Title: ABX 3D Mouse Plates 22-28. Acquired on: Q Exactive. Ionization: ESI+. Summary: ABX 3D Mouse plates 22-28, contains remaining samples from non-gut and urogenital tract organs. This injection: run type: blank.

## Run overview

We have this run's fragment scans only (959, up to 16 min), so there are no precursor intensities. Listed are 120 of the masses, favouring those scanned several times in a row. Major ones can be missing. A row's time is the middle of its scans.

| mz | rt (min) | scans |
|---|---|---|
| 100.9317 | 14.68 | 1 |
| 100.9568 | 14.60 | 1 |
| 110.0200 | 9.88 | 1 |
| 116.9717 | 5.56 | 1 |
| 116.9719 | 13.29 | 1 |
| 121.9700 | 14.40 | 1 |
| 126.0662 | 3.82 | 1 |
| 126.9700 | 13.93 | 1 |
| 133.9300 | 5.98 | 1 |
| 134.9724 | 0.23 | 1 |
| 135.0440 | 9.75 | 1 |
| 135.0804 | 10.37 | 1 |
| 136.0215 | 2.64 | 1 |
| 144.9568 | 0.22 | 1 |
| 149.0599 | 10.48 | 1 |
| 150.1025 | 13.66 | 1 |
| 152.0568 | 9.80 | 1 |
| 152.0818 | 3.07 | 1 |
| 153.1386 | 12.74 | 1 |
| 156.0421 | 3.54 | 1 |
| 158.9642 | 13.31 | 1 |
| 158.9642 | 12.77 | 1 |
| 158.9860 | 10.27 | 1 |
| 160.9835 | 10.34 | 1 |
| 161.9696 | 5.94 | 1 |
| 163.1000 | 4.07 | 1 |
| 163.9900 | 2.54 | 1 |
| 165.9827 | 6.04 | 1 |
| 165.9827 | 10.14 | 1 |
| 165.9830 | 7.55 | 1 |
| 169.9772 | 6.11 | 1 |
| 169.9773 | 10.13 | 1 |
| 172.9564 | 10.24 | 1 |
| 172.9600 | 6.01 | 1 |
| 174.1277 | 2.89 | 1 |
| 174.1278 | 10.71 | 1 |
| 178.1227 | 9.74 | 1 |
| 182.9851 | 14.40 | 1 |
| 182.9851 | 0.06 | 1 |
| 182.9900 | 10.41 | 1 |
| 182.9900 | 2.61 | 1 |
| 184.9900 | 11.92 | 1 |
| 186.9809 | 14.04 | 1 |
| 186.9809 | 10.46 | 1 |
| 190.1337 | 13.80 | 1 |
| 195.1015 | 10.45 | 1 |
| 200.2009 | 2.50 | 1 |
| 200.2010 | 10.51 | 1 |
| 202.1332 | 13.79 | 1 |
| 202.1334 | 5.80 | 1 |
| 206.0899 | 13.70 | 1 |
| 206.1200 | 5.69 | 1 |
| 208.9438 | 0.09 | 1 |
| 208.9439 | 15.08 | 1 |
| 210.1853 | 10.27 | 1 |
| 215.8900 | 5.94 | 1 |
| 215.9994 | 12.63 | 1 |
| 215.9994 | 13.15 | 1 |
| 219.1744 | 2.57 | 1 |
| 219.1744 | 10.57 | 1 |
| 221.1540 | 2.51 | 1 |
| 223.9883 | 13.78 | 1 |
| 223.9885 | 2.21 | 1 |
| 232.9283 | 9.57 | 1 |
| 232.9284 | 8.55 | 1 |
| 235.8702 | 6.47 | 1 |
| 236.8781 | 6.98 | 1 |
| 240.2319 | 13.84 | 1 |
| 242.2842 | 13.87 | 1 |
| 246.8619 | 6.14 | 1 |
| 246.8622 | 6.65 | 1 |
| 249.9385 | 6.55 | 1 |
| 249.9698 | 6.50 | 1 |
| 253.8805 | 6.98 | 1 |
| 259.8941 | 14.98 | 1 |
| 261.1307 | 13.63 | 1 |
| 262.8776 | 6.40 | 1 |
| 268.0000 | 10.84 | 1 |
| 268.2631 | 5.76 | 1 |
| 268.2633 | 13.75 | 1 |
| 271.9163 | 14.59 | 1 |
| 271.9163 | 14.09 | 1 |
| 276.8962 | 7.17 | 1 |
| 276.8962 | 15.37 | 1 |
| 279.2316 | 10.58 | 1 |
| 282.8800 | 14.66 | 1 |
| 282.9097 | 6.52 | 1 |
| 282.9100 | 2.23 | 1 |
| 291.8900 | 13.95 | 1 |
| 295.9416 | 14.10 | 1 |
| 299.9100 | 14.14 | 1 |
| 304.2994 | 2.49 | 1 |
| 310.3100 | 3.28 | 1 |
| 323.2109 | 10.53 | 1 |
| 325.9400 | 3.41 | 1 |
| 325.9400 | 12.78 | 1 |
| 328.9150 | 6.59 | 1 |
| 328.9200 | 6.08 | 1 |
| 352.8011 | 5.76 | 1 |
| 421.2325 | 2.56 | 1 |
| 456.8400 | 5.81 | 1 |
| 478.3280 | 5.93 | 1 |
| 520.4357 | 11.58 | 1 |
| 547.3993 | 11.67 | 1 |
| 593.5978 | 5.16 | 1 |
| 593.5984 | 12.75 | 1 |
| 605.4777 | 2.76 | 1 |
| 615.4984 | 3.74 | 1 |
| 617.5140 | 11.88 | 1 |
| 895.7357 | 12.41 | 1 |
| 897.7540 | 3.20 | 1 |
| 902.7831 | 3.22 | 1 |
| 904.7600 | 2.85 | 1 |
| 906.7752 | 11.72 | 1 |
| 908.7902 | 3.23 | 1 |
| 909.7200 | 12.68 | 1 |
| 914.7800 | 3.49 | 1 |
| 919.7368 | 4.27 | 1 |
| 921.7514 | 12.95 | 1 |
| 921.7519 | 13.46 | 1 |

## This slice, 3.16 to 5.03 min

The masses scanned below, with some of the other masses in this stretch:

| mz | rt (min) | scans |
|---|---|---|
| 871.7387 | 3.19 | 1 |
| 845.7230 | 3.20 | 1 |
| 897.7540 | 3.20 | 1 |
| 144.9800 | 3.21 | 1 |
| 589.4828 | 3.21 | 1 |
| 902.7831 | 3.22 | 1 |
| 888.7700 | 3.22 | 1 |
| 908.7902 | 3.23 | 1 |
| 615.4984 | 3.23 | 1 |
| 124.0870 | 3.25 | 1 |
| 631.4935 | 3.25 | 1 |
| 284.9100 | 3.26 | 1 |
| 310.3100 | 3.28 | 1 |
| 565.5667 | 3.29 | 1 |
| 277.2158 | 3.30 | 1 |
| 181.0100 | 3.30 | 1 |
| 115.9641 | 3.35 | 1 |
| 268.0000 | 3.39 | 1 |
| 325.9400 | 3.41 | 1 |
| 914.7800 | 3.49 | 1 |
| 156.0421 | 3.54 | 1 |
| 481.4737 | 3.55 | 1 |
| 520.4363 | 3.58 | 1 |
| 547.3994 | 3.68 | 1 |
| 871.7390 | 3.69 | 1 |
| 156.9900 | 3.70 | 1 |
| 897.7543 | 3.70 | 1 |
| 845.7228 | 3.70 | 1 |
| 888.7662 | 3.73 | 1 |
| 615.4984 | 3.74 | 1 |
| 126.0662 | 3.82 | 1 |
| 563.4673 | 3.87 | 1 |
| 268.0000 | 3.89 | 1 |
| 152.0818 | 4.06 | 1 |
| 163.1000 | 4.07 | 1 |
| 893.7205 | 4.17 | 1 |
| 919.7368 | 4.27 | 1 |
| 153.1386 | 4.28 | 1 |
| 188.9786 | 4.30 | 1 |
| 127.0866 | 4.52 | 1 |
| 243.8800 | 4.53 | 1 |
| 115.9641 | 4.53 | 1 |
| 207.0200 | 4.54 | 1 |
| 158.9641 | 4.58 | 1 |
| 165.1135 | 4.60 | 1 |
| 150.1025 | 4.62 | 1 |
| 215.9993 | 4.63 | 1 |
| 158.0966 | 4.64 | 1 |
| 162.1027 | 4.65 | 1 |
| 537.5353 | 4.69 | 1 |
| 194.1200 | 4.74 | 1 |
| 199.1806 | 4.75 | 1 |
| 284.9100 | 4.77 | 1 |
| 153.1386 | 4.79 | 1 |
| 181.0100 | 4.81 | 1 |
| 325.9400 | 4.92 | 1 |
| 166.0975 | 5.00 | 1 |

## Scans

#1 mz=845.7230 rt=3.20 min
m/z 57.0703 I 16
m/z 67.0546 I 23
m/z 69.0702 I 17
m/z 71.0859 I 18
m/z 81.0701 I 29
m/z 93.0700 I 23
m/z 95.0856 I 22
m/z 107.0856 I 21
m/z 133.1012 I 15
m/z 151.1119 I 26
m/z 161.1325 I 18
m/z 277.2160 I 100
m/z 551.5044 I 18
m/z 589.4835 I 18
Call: Best ion formula, uncertain: C53H97O7+. This ion alone may not settle the call. Estimated probability 0.63.
Peak assignments:
57.0703 = C4H9+
67.0546 = C5H7+
69.0702 = C5H9+
71.0859 = C5H11+
81.0701 = C6H9+
93.0700 = C7H9+
95.0856 = C7H11+
107.0856 = C8H11+
133.1012 = C10H13+
151.1119 = C10H15O+
161.1325 = C12H17+
277.2160 = C18H29O2+
551.5044 = C35H67O4+
589.4835 = C37H65O5+

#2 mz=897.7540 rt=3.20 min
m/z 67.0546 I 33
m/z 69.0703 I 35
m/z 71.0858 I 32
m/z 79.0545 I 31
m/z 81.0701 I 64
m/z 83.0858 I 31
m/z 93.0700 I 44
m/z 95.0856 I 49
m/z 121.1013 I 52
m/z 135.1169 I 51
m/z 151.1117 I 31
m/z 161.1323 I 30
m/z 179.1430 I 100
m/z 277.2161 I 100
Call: No formula scored well. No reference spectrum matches.

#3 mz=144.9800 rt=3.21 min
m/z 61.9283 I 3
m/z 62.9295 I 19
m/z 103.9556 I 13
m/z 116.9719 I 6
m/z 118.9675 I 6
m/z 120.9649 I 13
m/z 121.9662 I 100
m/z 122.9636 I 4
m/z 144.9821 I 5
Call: Likely inorganic or metal-containing ion. Estimated probability 0.80.

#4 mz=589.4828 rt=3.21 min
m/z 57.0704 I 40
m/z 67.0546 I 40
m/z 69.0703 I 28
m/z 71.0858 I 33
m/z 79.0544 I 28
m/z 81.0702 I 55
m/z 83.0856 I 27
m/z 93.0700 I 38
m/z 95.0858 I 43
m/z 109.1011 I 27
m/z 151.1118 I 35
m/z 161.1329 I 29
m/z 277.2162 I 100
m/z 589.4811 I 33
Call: Candidate ion formulas, none certain: C37H65O5+, score 0.84. Assuming C37H65O5+: fragment formulas: 277.2162 C18H29O2+, 161.1329 C12H17+, 151.1118 C10H15O+, 109.1011 C8H13+, 95.0858 C7H11+, 93.0700 C7H9+, 83.0856 C6H11+, 81.0702 C6H9+, 79.0544 C6H7+, 71.0858 C5H11+, 69.0703 C5H9+, 67.0546 C5H7+, 57.0704 C4H9+. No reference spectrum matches.

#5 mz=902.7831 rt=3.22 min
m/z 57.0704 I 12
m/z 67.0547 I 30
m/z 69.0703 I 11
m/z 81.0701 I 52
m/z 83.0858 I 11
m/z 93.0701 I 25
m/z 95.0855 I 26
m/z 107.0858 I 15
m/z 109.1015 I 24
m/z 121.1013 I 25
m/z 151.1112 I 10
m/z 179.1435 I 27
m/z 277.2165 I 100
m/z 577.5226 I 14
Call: No formula scored well. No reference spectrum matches.

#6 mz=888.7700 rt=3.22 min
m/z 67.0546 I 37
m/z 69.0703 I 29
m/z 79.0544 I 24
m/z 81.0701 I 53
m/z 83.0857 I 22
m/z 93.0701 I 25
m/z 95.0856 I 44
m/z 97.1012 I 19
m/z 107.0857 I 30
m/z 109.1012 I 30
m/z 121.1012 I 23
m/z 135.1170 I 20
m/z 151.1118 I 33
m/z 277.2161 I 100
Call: Best ion formula, uncertain: C55H102NO7+.
Peak assignments:
67.0546 = C5H7+
69.0703 = C5H9+
79.0544 = C6H7+
81.0701 = C6H9+
83.0857 = C6H11+
93.0701 = C7H9+
95.0856 = C7H11+
97.1012 = C7H13+
107.0857 = C8H11+
109.1012 = C8H13+
121.1012 = C9H13+
135.1170 = C10H15+
151.1118 = C10H15O+
277.2161 = C18H29O2+

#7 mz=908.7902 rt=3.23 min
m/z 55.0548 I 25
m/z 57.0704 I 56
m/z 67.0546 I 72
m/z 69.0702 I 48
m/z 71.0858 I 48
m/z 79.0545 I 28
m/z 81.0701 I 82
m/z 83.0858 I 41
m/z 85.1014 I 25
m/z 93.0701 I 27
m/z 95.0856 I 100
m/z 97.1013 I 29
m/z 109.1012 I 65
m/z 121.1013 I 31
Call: Best ion formula, uncertain: C55H106NO8+.
Peak assignments:
55.0548 = C4H7+
57.0704 = C4H9+
67.0546 = C5H7+
69.0702 = C5H9+
71.0858 = C5H11+
79.0545 = C6H7+
81.0701 = C6H9+
83.0858 = C6H11+
85.1014 = C6H13+
93.0701 = C7H9+
95.0856 = C7H11+
97.1013 = C7H13+
109.1012 = C8H13+
121.1013 = C9H13+

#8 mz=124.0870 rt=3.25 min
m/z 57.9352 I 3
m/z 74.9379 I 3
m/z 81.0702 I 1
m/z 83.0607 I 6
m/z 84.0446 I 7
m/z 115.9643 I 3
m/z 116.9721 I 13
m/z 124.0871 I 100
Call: Best ion formula, uncertain: C6H10N3+.

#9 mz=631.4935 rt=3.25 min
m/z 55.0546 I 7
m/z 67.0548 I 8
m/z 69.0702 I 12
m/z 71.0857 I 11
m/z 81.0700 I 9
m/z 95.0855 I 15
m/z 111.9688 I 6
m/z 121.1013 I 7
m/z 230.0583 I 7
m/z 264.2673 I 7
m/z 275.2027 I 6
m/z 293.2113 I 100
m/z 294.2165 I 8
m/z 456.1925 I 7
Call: No formula scored well. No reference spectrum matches.

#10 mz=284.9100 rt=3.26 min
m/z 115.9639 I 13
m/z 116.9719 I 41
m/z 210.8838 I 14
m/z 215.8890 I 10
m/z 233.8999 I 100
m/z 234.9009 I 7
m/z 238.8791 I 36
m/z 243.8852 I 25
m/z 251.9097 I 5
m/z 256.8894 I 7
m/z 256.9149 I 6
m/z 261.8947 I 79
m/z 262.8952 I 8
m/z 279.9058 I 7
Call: Likely inorganic or metal-containing ion. Estimated probability 0.80.

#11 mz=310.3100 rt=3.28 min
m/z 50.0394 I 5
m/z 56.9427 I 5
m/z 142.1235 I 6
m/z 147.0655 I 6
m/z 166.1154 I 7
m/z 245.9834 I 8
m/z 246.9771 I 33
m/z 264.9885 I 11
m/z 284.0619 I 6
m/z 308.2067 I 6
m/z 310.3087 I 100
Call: Best ion formula, uncertain: C20H40NO+. Possibly formed in the source.

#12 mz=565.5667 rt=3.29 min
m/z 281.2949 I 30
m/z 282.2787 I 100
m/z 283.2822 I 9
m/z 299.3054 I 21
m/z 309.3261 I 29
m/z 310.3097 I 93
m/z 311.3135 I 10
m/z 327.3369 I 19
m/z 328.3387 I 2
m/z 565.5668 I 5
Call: Tentatively N-[2-(hexadecanoylamino)ethyl]octadecanamide, CCCCCCCCCCCCCCCCCC(=O)NCCNC(=O)CCCCCCCCCCCCCCC or a related isomer (C36H72N2O2, [M+H]+). Estimated probability 0.52. Likely class: Fatty Acyls.
Structure candidates for C36H72N2O2 [M+H]+, most likely first:
43% N-[2-(hexadecanoylamino)ethyl]octadecanamide, CCCCCCCCCCCCCCCCCC(=O)NCCNC(=O)CCCCCCCCCCCCCCC
57% not listed
Peak assignments:
281.2949 = C18H37N2+
282.2787 = C18H36NO+
299.3054 = C18H39N2O+
309.3261 = C20H41N2+
310.3097 = C20H40NO+
327.3369 = C20H43N2O+
565.5668 = C36H73N2O2+ (precursor)

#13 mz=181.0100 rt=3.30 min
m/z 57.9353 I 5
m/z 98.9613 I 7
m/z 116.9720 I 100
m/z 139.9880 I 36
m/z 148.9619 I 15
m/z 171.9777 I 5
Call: Likely inorganic or metal-containing ion. Estimated probability 0.80.

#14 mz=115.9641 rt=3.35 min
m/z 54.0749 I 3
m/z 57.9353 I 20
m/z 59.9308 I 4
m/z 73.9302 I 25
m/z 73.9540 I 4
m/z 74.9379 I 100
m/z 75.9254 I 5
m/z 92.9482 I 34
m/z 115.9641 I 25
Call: Likely inorganic or metal-containing ion. Estimated probability 0.80.

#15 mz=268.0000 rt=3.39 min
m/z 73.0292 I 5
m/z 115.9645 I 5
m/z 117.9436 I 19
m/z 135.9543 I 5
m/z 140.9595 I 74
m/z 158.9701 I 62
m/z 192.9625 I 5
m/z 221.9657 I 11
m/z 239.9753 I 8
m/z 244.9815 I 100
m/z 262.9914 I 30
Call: Likely inorganic or metal-containing ion. Estimated probability 0.80.

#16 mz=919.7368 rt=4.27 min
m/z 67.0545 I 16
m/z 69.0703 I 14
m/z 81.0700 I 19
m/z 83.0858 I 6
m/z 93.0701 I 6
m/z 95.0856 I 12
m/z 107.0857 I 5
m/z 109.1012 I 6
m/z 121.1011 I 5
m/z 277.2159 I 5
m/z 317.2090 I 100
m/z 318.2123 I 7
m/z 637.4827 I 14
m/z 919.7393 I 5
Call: Best ion formula, uncertain: C57H100NaO7+.
Peak assignments:
67.0545 = C5H7+
69.0703 = C5H9+
81.0700 = C6H9+
83.0858 = C6H11+
93.0701 = C7H9+
95.0856 = C7H11+
107.0857 = C8H11+
109.1012 = C8H13+
121.1011 = C9H13+
277.2159 = C18H29O2+
317.2090 = C18H30NaO3+
919.7393 = C57H100NaO7+ (precursor)

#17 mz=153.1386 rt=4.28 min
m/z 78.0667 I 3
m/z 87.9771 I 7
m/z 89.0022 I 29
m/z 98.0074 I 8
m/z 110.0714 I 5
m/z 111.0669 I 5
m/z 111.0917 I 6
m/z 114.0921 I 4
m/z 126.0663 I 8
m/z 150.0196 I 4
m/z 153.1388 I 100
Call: Best ion formula, uncertain: C9H17N2+. A better scan would help confirm this.

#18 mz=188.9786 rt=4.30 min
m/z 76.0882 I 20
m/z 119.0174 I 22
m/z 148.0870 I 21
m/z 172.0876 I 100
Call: Likely siloxane background ion. A better scan would help confirm this. Estimated probability 0.90.

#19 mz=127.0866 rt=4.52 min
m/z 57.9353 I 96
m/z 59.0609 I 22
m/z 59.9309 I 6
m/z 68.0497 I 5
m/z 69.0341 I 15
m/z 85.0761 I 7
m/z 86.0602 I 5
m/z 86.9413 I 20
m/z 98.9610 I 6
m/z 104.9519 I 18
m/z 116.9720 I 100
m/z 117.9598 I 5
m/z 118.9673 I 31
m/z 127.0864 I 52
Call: Likely formula C6H10N2O ([M+H]+, ion C6H11N2O+). Some main peaks are unassigned, so the spectrum may be mixed.

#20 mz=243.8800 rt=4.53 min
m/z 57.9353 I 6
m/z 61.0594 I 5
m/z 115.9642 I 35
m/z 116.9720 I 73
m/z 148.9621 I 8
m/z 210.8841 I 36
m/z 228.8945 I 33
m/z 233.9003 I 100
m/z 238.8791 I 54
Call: Likely inorganic or metal-containing ion. Estimated probability 0.80.

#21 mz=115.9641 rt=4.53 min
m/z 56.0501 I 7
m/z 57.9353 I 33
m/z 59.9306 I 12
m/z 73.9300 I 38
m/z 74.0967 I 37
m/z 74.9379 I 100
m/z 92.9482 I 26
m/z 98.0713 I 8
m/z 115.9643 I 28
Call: Likely inorganic or metal-containing ion. Estimated probability 0.80.

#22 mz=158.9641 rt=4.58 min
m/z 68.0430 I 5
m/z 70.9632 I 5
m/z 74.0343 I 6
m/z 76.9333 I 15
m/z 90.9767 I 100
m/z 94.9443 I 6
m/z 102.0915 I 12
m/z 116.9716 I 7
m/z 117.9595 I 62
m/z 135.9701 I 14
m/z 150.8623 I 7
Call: Likely salt cluster ion. Estimated probability 0.80.

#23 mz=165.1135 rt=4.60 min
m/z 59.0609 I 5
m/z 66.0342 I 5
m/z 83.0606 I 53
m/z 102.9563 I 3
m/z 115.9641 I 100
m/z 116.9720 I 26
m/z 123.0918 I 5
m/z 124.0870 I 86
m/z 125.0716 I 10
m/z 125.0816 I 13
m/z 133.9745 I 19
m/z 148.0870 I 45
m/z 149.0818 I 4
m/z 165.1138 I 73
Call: Best ion formula, uncertain: C8H13N4+. Estimated probability 0.88.
Peak assignments:
59.0609 = C2H7N2+
66.0342 = C4H4N+
83.0606 = C4H7N2+
123.0918 = C7H11N2+
124.0870 = C6H10N3+
125.0816 = C5H9N4+
148.0870 = C8H10N3+
149.0818 = C7H9N4+
165.1138 = C8H13N4+ (precursor)

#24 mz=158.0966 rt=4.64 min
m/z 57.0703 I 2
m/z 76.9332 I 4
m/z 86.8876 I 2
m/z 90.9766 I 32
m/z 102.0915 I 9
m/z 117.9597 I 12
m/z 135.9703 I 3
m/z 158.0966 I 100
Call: Likely inorganic or metal-containing ion. A better scan would help confirm this. Estimated probability 0.68.

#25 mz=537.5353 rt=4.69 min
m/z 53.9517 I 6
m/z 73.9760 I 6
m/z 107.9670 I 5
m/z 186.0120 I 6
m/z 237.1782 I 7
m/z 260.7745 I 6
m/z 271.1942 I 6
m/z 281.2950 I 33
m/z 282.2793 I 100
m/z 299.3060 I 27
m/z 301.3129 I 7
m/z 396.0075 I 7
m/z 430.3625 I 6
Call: Tentatively N-[2-(hexadecanoylamino)ethyl]hexadecanamide, CCCCCCCCCCCCCCCC(=O)NCCNC(=O)CCCCCCCCCCCCCCC or a related isomer (C34H68N2O2, [M+H]+). Estimated probability 0.50. Likely class: Fatty Acyls.
Structure candidates for C34H68N2O2 [M+H]+, most likely first:
41% N-[2-(hexadecanoylamino)ethyl]hexadecanamide, CCCCCCCCCCCCCCCC(=O)NCCNC(=O)CCCCCCCCCCCCCCC
4% 2-hexyl-N-[2-(2-hexyldecanoylamino)ethyl]decanamide, CCCCCCCCC(CCCCCC)C(=O)NCCNC(=O)C(CCCCCC)CCCCCCCC
55% not listed
Peak assignments:
281.2950 = C18H37N2+
282.2793 = C18H36NO+
299.3060 = C18H39N2O+

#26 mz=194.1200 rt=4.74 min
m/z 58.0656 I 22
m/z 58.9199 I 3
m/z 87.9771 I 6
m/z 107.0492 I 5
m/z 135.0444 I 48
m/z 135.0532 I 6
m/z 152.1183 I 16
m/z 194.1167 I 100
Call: Likely formula C11H15NO2 ([M+H]+, ion C11H16NO2+). Estimated probability 0.83.
Structure candidates for C11H15NO2 [M+H]+, most likely first:
17% Butyl 4-aminobenzoate, CCCCOC(=O)c1ccc(N)cc1
4% pentyl pyridine-4-carboxylate, CCCCCOC(=O)c1ccncc1
79% not listed
Peak assignments:
58.0656 = C3H8N+
107.0492 = C7H7O+
135.0444 = C8H7O2+
194.1167 = C11H16NO2+ (precursor)

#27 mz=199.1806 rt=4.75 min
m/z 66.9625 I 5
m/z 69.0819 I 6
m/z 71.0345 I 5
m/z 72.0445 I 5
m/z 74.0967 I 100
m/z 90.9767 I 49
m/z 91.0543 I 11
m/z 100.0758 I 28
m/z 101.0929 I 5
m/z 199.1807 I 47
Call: Best ion formula, uncertain: C11H23N2O+. Estimated probability 0.61.
Structure candidates for C11H22N2O [M+H]+, most likely first:
29% 3-cyclohexyl-1,1-diethylurea, CCN(CC)C(=O)NC1CCCCC1
71% not listed
Peak assignments:
72.0445 = C3H6NO+
74.0967 = C4H12N+
91.0543 = C7H7+
100.0758 = C5H10NO+
199.1807 = C11H23N2O+ (precursor)

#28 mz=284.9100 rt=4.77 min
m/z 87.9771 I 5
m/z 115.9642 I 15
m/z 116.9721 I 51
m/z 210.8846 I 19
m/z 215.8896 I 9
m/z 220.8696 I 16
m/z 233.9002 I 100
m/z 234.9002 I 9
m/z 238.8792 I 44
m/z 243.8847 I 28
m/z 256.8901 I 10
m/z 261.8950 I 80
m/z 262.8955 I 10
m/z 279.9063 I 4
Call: Likely inorganic or metal-containing ion. Estimated probability 0.80.

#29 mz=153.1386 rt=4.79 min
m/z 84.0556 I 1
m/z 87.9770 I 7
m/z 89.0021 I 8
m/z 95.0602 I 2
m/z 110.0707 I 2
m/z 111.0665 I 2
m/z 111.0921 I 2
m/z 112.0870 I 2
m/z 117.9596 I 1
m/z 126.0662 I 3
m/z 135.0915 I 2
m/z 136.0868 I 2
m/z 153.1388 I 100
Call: Best ion formula, uncertain: C9H17N2+. This ion alone may not settle the call.

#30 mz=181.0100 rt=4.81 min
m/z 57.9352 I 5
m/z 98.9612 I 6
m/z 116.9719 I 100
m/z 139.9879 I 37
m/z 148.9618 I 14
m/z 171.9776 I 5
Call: Likely inorganic or metal-containing ion. Estimated probability 0.80.

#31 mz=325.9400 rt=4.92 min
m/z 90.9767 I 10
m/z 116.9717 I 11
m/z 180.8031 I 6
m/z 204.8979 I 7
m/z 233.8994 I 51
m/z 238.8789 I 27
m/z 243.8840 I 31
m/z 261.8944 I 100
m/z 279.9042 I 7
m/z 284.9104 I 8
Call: Likely inorganic or metal-containing ion. Estimated probability 0.80.

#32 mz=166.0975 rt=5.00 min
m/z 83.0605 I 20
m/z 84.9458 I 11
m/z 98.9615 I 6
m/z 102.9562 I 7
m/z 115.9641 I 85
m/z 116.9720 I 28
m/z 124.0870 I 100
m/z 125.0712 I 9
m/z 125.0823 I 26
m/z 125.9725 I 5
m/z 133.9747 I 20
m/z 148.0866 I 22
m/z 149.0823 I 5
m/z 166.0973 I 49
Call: Ion formula C8H12N3O+; adduct and structure open. A better scan would help confirm this.

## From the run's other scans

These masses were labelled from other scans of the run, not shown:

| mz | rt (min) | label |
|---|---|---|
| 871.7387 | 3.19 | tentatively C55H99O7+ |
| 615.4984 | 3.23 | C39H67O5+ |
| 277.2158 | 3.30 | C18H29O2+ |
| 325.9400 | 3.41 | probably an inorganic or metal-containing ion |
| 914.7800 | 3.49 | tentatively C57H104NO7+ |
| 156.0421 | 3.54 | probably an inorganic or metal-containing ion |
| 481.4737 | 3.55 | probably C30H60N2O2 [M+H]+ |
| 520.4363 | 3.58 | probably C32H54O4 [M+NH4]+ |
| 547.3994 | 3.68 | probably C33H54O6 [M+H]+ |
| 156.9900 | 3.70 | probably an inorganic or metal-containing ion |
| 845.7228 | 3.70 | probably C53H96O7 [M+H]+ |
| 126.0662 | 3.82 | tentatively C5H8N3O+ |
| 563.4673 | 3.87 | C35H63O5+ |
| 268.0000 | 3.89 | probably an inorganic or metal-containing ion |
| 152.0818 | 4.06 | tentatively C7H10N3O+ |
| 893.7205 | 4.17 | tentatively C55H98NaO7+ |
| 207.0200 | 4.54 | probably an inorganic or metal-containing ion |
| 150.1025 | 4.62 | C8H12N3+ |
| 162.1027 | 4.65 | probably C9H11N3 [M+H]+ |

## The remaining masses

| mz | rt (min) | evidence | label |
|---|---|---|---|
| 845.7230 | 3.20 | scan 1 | tentatively C53H97O7+ |
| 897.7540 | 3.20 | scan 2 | unlabelled |
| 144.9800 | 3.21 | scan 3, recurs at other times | probably an inorganic or metal-containing ion (perhaps background, or a peak's tail) |
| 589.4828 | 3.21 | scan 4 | unlabelled |
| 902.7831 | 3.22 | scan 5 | unlabelled |
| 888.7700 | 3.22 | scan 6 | tentatively C55H102NO7+ |
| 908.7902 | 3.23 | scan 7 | tentatively C55H106NO8+ |
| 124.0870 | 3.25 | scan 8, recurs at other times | tentatively C6H10N3+ (perhaps background, or a peak's tail) |
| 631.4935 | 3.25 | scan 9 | unlabelled |
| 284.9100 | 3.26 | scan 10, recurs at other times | probably an inorganic or metal-containing ion (perhaps background, or a peak's tail) |
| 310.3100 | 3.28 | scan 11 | tentatively C20H40NO+ |
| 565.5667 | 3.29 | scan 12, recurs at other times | tentatively N-[2-(hexadecanoylamino)ethyl]octadecanamide or an isomer, C36H72N2O2 [M+H]+, usually a lab contaminant (perhaps background, or a peak's tail) |
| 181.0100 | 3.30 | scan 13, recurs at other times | probably an inorganic or metal-containing ion (perhaps background, or a peak's tail) |
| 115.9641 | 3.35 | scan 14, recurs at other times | probably an inorganic or metal-containing ion (perhaps background, or a peak's tail) |
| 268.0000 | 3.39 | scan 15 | probably an inorganic or metal-containing ion |
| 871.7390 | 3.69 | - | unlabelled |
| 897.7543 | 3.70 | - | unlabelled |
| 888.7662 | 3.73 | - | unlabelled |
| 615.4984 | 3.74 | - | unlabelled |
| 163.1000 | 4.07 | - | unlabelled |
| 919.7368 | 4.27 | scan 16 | tentatively C57H100NaO7+ |
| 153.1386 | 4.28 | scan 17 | tentatively C9H17N2+ |
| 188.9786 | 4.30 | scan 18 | probably a siloxane background ion |
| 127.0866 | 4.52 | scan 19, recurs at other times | probably C6H10N2O [M+H]+ (the spectrum may be mixed) (perhaps background, or a peak's tail) |
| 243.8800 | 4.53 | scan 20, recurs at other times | probably an inorganic or metal-containing ion (perhaps background, or a peak's tail) |
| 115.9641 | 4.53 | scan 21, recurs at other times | probably an inorganic or metal-containing ion (perhaps background, or a peak's tail) |
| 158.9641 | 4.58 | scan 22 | probably a salt cluster ion |
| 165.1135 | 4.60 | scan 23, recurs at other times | tentatively C8H13N4+ (perhaps background, or a peak's tail) |
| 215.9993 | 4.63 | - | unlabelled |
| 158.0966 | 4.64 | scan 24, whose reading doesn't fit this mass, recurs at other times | unlabelled (perhaps background, or a peak's tail) |
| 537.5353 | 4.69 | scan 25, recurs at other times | tentatively N-[2-(hexadecanoylamino)ethyl]hexadecanamide or an isomer, C34H68N2O2 [M+H]+, usually a lab contaminant (perhaps background, or a peak's tail) |
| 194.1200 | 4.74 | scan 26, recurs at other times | probably C11H15NO2 [M+H]+ (perhaps background, or a peak's tail) |
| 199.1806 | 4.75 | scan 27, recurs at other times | tentatively C11H23N2O+ (perhaps background, or a peak's tail) |
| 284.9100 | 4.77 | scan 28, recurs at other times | probably an inorganic or metal-containing ion (perhaps background, or a peak's tail) |
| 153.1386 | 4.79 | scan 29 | tentatively C9H17N2+ |
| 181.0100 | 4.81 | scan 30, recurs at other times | probably an inorganic or metal-containing ion (perhaps background, or a peak's tail) |
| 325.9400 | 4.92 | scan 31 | probably an inorganic or metal-containing ion |
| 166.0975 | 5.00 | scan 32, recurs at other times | probably C8H12N3O+ (perhaps background, or a peak's tail) |